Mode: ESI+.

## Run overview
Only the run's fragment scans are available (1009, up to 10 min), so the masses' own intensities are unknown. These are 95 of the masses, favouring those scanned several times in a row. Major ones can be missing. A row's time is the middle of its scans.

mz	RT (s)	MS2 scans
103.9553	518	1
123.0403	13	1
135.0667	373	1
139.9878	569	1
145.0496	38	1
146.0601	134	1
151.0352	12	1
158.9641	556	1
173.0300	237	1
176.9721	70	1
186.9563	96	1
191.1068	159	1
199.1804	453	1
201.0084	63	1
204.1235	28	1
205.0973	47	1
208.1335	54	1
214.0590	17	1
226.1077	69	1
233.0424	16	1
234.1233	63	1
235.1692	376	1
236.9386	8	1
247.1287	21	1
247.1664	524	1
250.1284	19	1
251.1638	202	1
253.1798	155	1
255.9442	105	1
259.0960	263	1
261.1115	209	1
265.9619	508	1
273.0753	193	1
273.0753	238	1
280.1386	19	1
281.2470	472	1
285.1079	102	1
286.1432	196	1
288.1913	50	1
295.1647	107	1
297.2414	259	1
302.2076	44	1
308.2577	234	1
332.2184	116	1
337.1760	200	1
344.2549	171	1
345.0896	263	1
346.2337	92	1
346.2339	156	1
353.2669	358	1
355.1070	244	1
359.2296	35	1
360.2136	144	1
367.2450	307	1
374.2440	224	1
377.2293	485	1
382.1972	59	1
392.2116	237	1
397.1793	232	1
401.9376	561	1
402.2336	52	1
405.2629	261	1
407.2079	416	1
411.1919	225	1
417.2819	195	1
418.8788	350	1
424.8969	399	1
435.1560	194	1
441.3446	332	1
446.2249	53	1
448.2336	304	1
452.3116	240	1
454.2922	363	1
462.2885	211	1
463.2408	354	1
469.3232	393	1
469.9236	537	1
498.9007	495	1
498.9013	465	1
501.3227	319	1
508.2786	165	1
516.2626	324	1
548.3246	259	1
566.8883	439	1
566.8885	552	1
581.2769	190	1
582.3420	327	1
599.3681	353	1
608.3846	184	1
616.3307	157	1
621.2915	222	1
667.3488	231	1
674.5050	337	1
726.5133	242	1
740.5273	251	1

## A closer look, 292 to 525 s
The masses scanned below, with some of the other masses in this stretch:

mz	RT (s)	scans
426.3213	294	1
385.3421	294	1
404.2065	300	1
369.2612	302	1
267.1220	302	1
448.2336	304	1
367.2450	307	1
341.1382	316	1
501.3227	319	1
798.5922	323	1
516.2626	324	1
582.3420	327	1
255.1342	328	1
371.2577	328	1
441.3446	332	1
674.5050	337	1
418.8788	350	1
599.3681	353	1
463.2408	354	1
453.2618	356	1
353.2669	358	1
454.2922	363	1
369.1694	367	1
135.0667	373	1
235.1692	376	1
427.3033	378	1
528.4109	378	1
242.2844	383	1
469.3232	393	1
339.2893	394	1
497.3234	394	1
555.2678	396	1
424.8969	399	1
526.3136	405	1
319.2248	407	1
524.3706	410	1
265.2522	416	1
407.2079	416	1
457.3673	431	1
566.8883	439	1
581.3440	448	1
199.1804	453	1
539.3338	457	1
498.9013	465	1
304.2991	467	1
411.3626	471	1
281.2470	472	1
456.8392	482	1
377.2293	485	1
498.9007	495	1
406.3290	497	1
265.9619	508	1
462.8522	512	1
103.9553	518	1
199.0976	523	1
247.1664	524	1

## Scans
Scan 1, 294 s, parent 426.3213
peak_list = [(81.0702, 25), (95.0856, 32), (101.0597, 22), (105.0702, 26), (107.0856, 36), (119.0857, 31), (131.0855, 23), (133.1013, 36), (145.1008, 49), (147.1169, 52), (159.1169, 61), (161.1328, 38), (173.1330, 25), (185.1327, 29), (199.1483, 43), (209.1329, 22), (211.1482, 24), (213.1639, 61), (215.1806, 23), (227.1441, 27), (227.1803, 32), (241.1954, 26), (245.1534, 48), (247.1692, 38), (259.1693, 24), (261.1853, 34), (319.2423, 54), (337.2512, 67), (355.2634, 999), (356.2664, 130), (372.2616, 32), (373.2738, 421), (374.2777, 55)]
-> Putatively cholic acid (C24H40O5, [M+NH4]+): CC(CCC(=O)O)C1CCC2C3C(O)CC4CC(O)CCC4(C)C3CC(O)C12C.
Annotated peaks: m/z 81.0702 C6H9+ | m/z 95.0856 C7H11+ | m/z 101.0597 C5H9O2+ | m/z 105.0702 C8H9+ | m/z 107.0856 C8H11+ | m/z 119.0857 C9H11+ | m/z 131.0855 C10H11+ | m/z 133.1013 C10H13+ | m/z 145.1008 C11H13+ | m/z 147.1169 C11H15+ | m/z 159.1169 C12H15+ | m/z 161.1328 C12H17+ | m/z 173.1330 C13H17+ | m/z 185.1327 C14H17+ | m/z 199.1483 C15H19+ | m/z 209.1329 C16H17+ | m/z 213.1639 C16H21+ | m/z 227.1441 C16H19O+ | m/z 227.1803 C17H23+ | m/z 337.2512 C24H33O+ | m/z 355.2634 C24H35O2+ | m/z 373.2738 C24H37O3+

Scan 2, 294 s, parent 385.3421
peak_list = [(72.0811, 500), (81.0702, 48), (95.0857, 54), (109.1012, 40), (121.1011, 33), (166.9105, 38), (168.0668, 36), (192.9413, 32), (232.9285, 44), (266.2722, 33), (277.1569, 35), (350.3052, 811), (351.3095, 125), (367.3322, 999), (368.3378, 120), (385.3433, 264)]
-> Likely formula C22H44N2O3 ([M+H]+, ion C22H45N2O3+). (p = 0.96).
Annotated peaks: m/z 72.0811 C4H10N+ | m/z 81.0702 C6H9+ | m/z 95.0857 C7H11+ | m/z 109.1012 C8H13+ | m/z 350.3052 C22H40NO2+ | m/z 367.3322 C22H43N2O2+ | m/z 385.3433 precursor

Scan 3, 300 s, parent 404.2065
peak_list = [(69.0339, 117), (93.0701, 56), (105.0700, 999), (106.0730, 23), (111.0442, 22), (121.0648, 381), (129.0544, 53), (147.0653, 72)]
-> Likely formula C22H26O6 ([M+NH4]+, ion C22H30NO6+). (p = 0.98).
Annotated peaks: m/z 69.0339 C4H5O+ | m/z 93.0701 C7H9+ | m/z 105.0700 C8H9+ | m/z 121.0648 C8H9O+ | m/z 129.0544 C6H9O3+ | m/z 147.0653 C6H11O4+
Structure candidates for C22H26O6 [M+NH4]+, most likely first: Cc1ccc(C2OC3COC(c4ccc(C)cc4)OC3C(C(O)CO)O2)cc1: 0.47 | Cc1ccc(C2OCC(C(O)C(O)C3COC(c4ccc(C)cc4)O3)O2)cc1: 0.09 | Cc1ccccc1C1OC2COC(c3ccccc3C)OC2C(C(O)CO)O1: 0.04 | Cc1ccc(C2OCC(C3OC(c4ccc(C)cc4)OC3C(O)CO)O2)cc1: 0.03 | not listed: 0.37

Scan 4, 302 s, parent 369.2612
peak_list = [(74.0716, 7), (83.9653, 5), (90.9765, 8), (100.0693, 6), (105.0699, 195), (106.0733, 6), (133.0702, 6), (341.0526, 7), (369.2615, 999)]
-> Likely formula C19H38O5 ([M+Na]+, ion C19H38NaO5+). (p = 0.93). Likely class: Fatty Acyls. This ion alone may not settle the call.
Annotated peaks: m/z 105.0699 C8H9+ | m/z 369.2615 precursor

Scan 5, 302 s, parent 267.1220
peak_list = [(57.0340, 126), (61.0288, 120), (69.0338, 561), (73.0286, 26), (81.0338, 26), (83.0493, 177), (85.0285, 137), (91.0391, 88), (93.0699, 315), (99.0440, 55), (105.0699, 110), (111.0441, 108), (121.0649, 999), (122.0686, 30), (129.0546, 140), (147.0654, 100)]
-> Ion formula C14H19O5+; adduct and structure open. (p = 1.00).
Annotated peaks: m/z 57.0340 C3H5O+ | m/z 61.0288 C2H5O2+ | m/z 69.0338 C4H5O+ | m/z 83.0493 C5H7O+ | m/z 85.0285 C4H5O2+ | m/z 91.0391 C3H7O3+ | m/z 93.0699 C7H9+ | m/z 99.0440 C5H7O2+ | m/z 105.0699 C8H9+ | m/z 111.0441 C6H7O2+ | m/z 121.0649 C8H9O+ | m/z 129.0546 C6H9O3+ | m/z 147.0654 C6H11O4+
Structure candidates for C14H20O6 [M+H-H2O]+, most likely first: Cc1ccc(C2OC(CO)C(O)C(C(O)CO)O2)cc1: 0.06 | Cc1ccc(C2OCC(O)C(C(O)C(O)CO)O2)cc1: 0.06 | not listed: 0.88

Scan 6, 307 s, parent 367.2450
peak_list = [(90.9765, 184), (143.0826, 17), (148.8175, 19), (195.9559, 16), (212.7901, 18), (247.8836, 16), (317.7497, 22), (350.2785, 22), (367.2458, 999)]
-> Best ion formula, uncertain: C19H36NaO5+. This ion alone may not settle the call.

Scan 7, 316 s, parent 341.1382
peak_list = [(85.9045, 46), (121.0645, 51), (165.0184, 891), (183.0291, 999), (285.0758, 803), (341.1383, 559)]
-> Ion formula C20H21O5+; adduct and structure open. (p = 1.00).
Annotated peaks: m/z 121.0645 C8H9O+ | m/z 165.0184 C8H5O4+ | m/z 183.0291 C8H7O5+ | m/z 285.0758 C16H13O5+ | m/z 341.1383 precursor

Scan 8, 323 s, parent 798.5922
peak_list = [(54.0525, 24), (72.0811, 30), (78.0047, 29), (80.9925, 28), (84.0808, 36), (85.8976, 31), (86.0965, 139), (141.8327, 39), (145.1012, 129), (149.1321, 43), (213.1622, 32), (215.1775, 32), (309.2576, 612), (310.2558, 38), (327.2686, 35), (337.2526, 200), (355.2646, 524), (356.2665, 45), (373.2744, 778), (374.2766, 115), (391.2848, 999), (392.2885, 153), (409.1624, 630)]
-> Tentatively 12-Ketolithocholic acid, CC(CCC(=O)O)C1CCC2C3CCC4CC(O)CCC4(C)C3CC(=O)C12C or a related isomer (C24H38O4, [2M+NH4]+). This ion alone may not settle the call. (p = 0.68).
Annotated peaks: m/z 86.0965 C5H12N+ | m/z 145.1012 C11H13+ | m/z 149.1321 C11H17+ | m/z 309.2576 C23H33+ | m/z 337.2526 C24H33O+ | m/z 355.2646 C24H35O2+ | m/z 373.2744 C24H37O3+ | m/z 391.2848 C24H39O4+

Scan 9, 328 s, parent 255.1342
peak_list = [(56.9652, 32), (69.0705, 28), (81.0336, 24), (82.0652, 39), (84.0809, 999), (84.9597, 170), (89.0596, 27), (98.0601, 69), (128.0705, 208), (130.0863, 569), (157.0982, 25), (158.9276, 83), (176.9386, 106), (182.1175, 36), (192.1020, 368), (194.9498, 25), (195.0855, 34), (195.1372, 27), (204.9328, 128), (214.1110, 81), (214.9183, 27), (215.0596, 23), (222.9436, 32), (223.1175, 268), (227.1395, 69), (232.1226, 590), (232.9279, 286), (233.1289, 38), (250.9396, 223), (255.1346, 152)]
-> Ion formula C12H19N2O4+; adduct and structure open. (p = 0.98). Likely class: Carboxylic acids and derivatives.
Annotated peaks: m/z 84.0809 C5H10N+ | m/z 98.0601 C5H8NO+ | m/z 128.0705 C6H10NO2+ | m/z 130.0863 C6H12NO2+ | m/z 192.1020 C11H14NO2+ | m/z 227.1395 C11H19N2O3+ | m/z 255.1346 precursor
Structure candidates for C12H18N2O4 [M+H]+, most likely first: Furosine, NC(CCCCNCC(=O)c1ccco1)C(=O)O: 0.33 | Pyridosine, Cc1cc(=O)c(O)cn1CCCCC(N)C(=O)O: 0.15 | 2-amino-6-[[2-(furan-2-yl)acetyl]amino]hexanoic acid, NC(CCCCNC(=O)Cc1ccco1)C(=O)O: 0.03 | not listed: 0.49

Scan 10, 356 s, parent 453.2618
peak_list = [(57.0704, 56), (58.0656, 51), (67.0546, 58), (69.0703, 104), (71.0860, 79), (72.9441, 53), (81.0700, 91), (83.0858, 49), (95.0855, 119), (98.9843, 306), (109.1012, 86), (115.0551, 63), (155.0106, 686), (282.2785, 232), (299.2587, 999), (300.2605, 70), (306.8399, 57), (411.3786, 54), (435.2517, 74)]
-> Best ion formula, uncertain: C21H42O8P+. (p = 0.70).
Annotated peaks: m/z 57.0704 C4H9+ | m/z 67.0546 C5H7+ | m/z 69.0703 C5H9+ | m/z 71.0860 C5H11+ | m/z 81.0700 C6H9+ | m/z 83.0858 C6H11+ | m/z 95.0855 C7H11+ | m/z 98.9843 H4O4P+ | m/z 109.1012 C8H13+ | m/z 115.0551 C9H7+ | m/z 155.0106 C3H8O5P+ | m/z 299.2587 C18H35O3+ | m/z 435.2517 C21H40O7P+

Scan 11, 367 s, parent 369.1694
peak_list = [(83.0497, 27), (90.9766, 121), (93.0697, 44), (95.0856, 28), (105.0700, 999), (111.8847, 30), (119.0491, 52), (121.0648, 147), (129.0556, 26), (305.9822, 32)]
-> Best ion formula, uncertain: C22H25O5+. This ion alone may not settle the call. (p = 0.55).
Annotated peaks: m/z 93.0697 C7H9+ | m/z 105.0700 C8H9+ | m/z 119.0491 C8H7O+ | m/z 121.0648 C8H9O+

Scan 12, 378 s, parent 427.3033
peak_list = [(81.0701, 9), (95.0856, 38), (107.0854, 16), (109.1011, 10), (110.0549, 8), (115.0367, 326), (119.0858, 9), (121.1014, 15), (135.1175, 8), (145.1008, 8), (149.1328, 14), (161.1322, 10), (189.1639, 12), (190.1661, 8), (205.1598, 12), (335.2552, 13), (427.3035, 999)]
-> Likely formula C22H44O6 ([M+Na]+, ion C22H44NaO6+). (p = 0.93).
Annotated peaks: m/z 95.0856 C7H11+ | m/z 107.0854 C8H11+ | m/z 115.0367 C3H8NaO3+ | m/z 121.1014 C9H13+ | m/z 149.1328 C11H17+ | m/z 335.2552 C19H36NaO3+ | m/z 427.3035 precursor

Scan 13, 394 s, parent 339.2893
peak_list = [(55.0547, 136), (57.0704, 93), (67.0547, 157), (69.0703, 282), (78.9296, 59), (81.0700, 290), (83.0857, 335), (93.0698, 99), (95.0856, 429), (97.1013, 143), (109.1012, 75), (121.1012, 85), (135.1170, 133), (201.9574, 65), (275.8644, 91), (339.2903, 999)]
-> Ion formula C21H39O3+; adduct and structure open. (p = 1.00).
Annotated peaks: m/z 55.0547 C4H7+ | m/z 57.0704 C4H9+ | m/z 67.0547 C5H7+ | m/z 69.0703 C5H9+ | m/z 81.0700 C6H9+ | m/z 83.0857 C6H11+ | m/z 93.0698 C7H9+ | m/z 95.0856 C7H11+ | m/z 97.1013 C7H13+ | m/z 109.1012 C8H13+ | m/z 121.1012 C9H13+ | m/z 135.1170 C10H15+ | m/z 339.2903 precursor

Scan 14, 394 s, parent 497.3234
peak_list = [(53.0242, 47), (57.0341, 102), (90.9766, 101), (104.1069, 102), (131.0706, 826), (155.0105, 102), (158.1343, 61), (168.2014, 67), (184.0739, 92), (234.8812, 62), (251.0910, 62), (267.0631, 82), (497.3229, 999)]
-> Ion formula C29H46NaO5+; adduct and structure open. (p = 0.95). Likely class: Prenol lipids. This ion alone may not settle the call.
Annotated peaks: m/z 57.0341 C3H5O+ | m/z 131.0706 C6H11O3+ | m/z 251.0910 C13H15O5+ | m/z 497.3229 precursor

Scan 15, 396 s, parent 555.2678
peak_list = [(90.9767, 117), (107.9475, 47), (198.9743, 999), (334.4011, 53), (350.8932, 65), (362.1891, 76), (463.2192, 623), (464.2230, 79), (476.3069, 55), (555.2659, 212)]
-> Best ion formula, uncertain: C26H45NaO9P+. This ion alone may not settle the call. Much of the strong signal is not assigned to this ion.

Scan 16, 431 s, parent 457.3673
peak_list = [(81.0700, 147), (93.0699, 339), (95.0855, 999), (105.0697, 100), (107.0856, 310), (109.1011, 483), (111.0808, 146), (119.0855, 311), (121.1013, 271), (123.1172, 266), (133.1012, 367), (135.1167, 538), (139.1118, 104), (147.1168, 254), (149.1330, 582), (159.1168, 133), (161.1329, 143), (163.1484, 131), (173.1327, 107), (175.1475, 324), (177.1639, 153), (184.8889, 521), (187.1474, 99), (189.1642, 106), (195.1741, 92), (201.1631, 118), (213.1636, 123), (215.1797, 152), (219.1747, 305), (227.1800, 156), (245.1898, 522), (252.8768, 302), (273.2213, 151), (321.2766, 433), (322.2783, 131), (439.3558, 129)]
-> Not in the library, but it fragments like Soyaspongenol C (CC1(C)C=CC2(C)CCC3(C)C(=CCC4C5(C)CCC(O)C(C)(CO)C5CCC43C)C2C1) offset by +15.9949 = +O. So [M+H]+ of C30H48O3. Most simply an extra oxygen (hydroxylated or oxidized form), position undetermined. The scaffold is a hypothesis.
Annotated peaks: m/z 81.0700 C6H9+ | m/z 93.0699 C7H9+ | m/z 95.0855 C7H11+ | m/z 105.0697 C8H9+ | m/z 107.0856 C8H11+ | m/z 109.1011 C8H13+ | m/z 111.0808 C7H11O+ | m/z 119.0855 C9H11+ | m/z 121.1013 C9H13+ | m/z 123.1172 C9H15+ | m/z 133.1012 C10H13+ | m/z 135.1167 C10H15+ | m/z 139.1118 C9H15O+ | m/z 147.1168 C11H15+ | m/z 149.1330 C11H17+ | m/z 159.1168 C12H15+ | m/z 161.1329 C12H17+ | m/z 163.1484 C12H19+ | m/z 173.1327 C13H17+ | m/z 175.1475 C13H19+ | m/z 177.1639 C13H21+ | m/z 187.1474 C14H19+ | m/z 189.1642 C14H21+ | m/z 201.1631 C15H21+ | m/z 213.1636 C16H21+ | m/z 215.1797 C16H23+ | m/z 219.1747 C15H23O+ | m/z 227.1800 C17H23+ | m/z 245.1898 C17H25O+ | m/z 273.2213 C19H29O+ | m/z 439.3558 C30H47O2+

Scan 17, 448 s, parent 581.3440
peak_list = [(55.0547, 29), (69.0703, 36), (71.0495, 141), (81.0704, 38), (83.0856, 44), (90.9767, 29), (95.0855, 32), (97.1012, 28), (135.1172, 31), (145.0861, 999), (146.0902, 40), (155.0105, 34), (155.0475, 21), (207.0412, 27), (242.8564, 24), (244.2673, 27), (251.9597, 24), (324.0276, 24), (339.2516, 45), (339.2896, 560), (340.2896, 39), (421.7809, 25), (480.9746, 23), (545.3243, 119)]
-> Likely formula C28H53O10P ([M+H]+, ion C28H54O10P+). (p = 0.95). Likely class: Glycerophospholipids.
Annotated peaks: m/z 71.0495 C4H7O+ | m/z 83.0856 C6H11+ | m/z 145.0861 C7H13O3+ | m/z 339.2516 C20H35O4+ | m/z 339.2896 C21H39O3+ | m/z 545.3243 C28H50O8P+

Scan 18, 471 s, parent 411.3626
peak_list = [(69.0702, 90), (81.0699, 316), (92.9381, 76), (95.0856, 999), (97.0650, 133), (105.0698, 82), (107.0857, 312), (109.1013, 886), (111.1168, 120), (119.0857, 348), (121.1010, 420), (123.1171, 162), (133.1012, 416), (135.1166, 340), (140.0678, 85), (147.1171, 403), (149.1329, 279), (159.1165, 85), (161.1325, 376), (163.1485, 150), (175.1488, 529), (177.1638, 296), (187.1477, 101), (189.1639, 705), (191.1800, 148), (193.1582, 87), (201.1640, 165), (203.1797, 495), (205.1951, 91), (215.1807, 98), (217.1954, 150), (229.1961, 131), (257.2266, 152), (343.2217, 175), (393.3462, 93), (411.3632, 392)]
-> Ion formula C29H47O+; adduct and structure open. (p = 1.00). Likely class: Prenol lipids.
Annotated peaks: m/z 69.0702 C5H9+ | m/z 81.0699 C6H9+ | m/z 95.0856 C7H11+ | m/z 97.0650 C6H9O+ | m/z 105.0698 C8H9+ | m/z 107.0857 C8H11+ | m/z 109.1013 C8H13+ | m/z 111.1168 C8H15+ | m/z 119.0857 C9H11+ | m/z 121.1010 C9H13+ | m/z 123.1171 C9H15+ | m/z 133.1012 C10H13+ | m/z 135.1166 C10H15+ | m/z 147.1171 C11H15+ | m/z 149.1329 C11H17+ | m/z 159.1165 C12H15+ | m/z 161.1325 C12H17+ | m/z 163.1485 C12H19+ | m/z 175.1488 C13H19+ | m/z 177.1638 C13H21+ | m/z 187.1477 C14H19+ | m/z 189.1639 C14H21+ | m/z 191.1800 C14H23+ | m/z 193.1582 C13H21O+ | m/z 201.1640 C15H21+ | m/z 203.1797 C15H23+ | m/z 205.1951 C15H25+ | m/z 215.1807 C16H23+ | m/z 217.1954 C16H25+ | m/z 229.1961 C17H25+ | m/z 257.2266 C19H29+ | m/z 411.3632 precursor

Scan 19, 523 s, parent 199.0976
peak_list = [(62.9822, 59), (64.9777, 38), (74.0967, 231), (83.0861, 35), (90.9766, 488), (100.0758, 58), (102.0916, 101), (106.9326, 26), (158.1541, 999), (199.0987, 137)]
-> Unassigned.

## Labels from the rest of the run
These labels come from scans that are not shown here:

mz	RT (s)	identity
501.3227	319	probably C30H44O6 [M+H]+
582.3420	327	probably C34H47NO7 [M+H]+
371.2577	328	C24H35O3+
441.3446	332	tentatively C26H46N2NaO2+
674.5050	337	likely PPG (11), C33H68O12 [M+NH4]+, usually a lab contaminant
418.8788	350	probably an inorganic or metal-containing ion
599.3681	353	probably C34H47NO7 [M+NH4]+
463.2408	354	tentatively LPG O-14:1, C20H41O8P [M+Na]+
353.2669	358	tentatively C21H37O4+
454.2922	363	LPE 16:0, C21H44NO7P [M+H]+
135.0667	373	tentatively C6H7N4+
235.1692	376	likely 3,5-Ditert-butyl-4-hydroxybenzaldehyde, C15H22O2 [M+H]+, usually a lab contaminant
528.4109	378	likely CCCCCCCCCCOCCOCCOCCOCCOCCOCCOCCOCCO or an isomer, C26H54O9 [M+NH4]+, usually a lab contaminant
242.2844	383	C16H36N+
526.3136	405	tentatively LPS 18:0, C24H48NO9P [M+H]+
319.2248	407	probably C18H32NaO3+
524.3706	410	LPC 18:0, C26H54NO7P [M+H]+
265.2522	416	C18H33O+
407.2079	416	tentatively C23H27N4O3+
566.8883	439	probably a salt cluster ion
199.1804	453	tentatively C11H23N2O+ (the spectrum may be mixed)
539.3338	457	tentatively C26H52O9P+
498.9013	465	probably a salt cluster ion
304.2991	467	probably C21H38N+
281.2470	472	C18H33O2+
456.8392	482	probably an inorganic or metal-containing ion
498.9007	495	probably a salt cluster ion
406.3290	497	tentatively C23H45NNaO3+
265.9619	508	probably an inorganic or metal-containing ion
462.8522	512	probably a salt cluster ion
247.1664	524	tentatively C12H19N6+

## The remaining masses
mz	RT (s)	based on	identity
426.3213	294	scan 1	putatively cholic acid, C24H40O5 [M+NH4]+
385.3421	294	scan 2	probably C22H44N2O3 [M+H]+
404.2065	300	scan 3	probably C22H26O6 [M+NH4]+
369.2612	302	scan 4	probably C19H38O5 [M+Na]+
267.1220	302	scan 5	C14H19O5+
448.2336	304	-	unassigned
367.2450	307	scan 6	tentatively C19H36NaO5+
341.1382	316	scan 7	C20H21O5+
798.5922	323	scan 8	tentatively 12-Ketolithocholic acid or an isomer, C24H38O4 [2M+NH4]+
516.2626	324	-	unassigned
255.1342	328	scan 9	C12H19N2O4+
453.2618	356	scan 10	tentatively C21H42O8P+
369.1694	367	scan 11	tentatively C22H25O5+
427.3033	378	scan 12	probably C22H44O6 [M+Na]+
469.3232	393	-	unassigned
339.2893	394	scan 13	C21H39O3+
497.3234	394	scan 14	probably C29H46NaO5+
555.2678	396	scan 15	tentatively C26H45NaO9P+ (the spectrum may be mixed)
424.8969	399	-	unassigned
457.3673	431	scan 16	probably C30H48O3 [M+H]+
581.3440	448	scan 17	probably C28H53O10P [M+H]+
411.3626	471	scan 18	C29H47O+
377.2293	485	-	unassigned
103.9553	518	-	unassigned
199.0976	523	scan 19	unassigned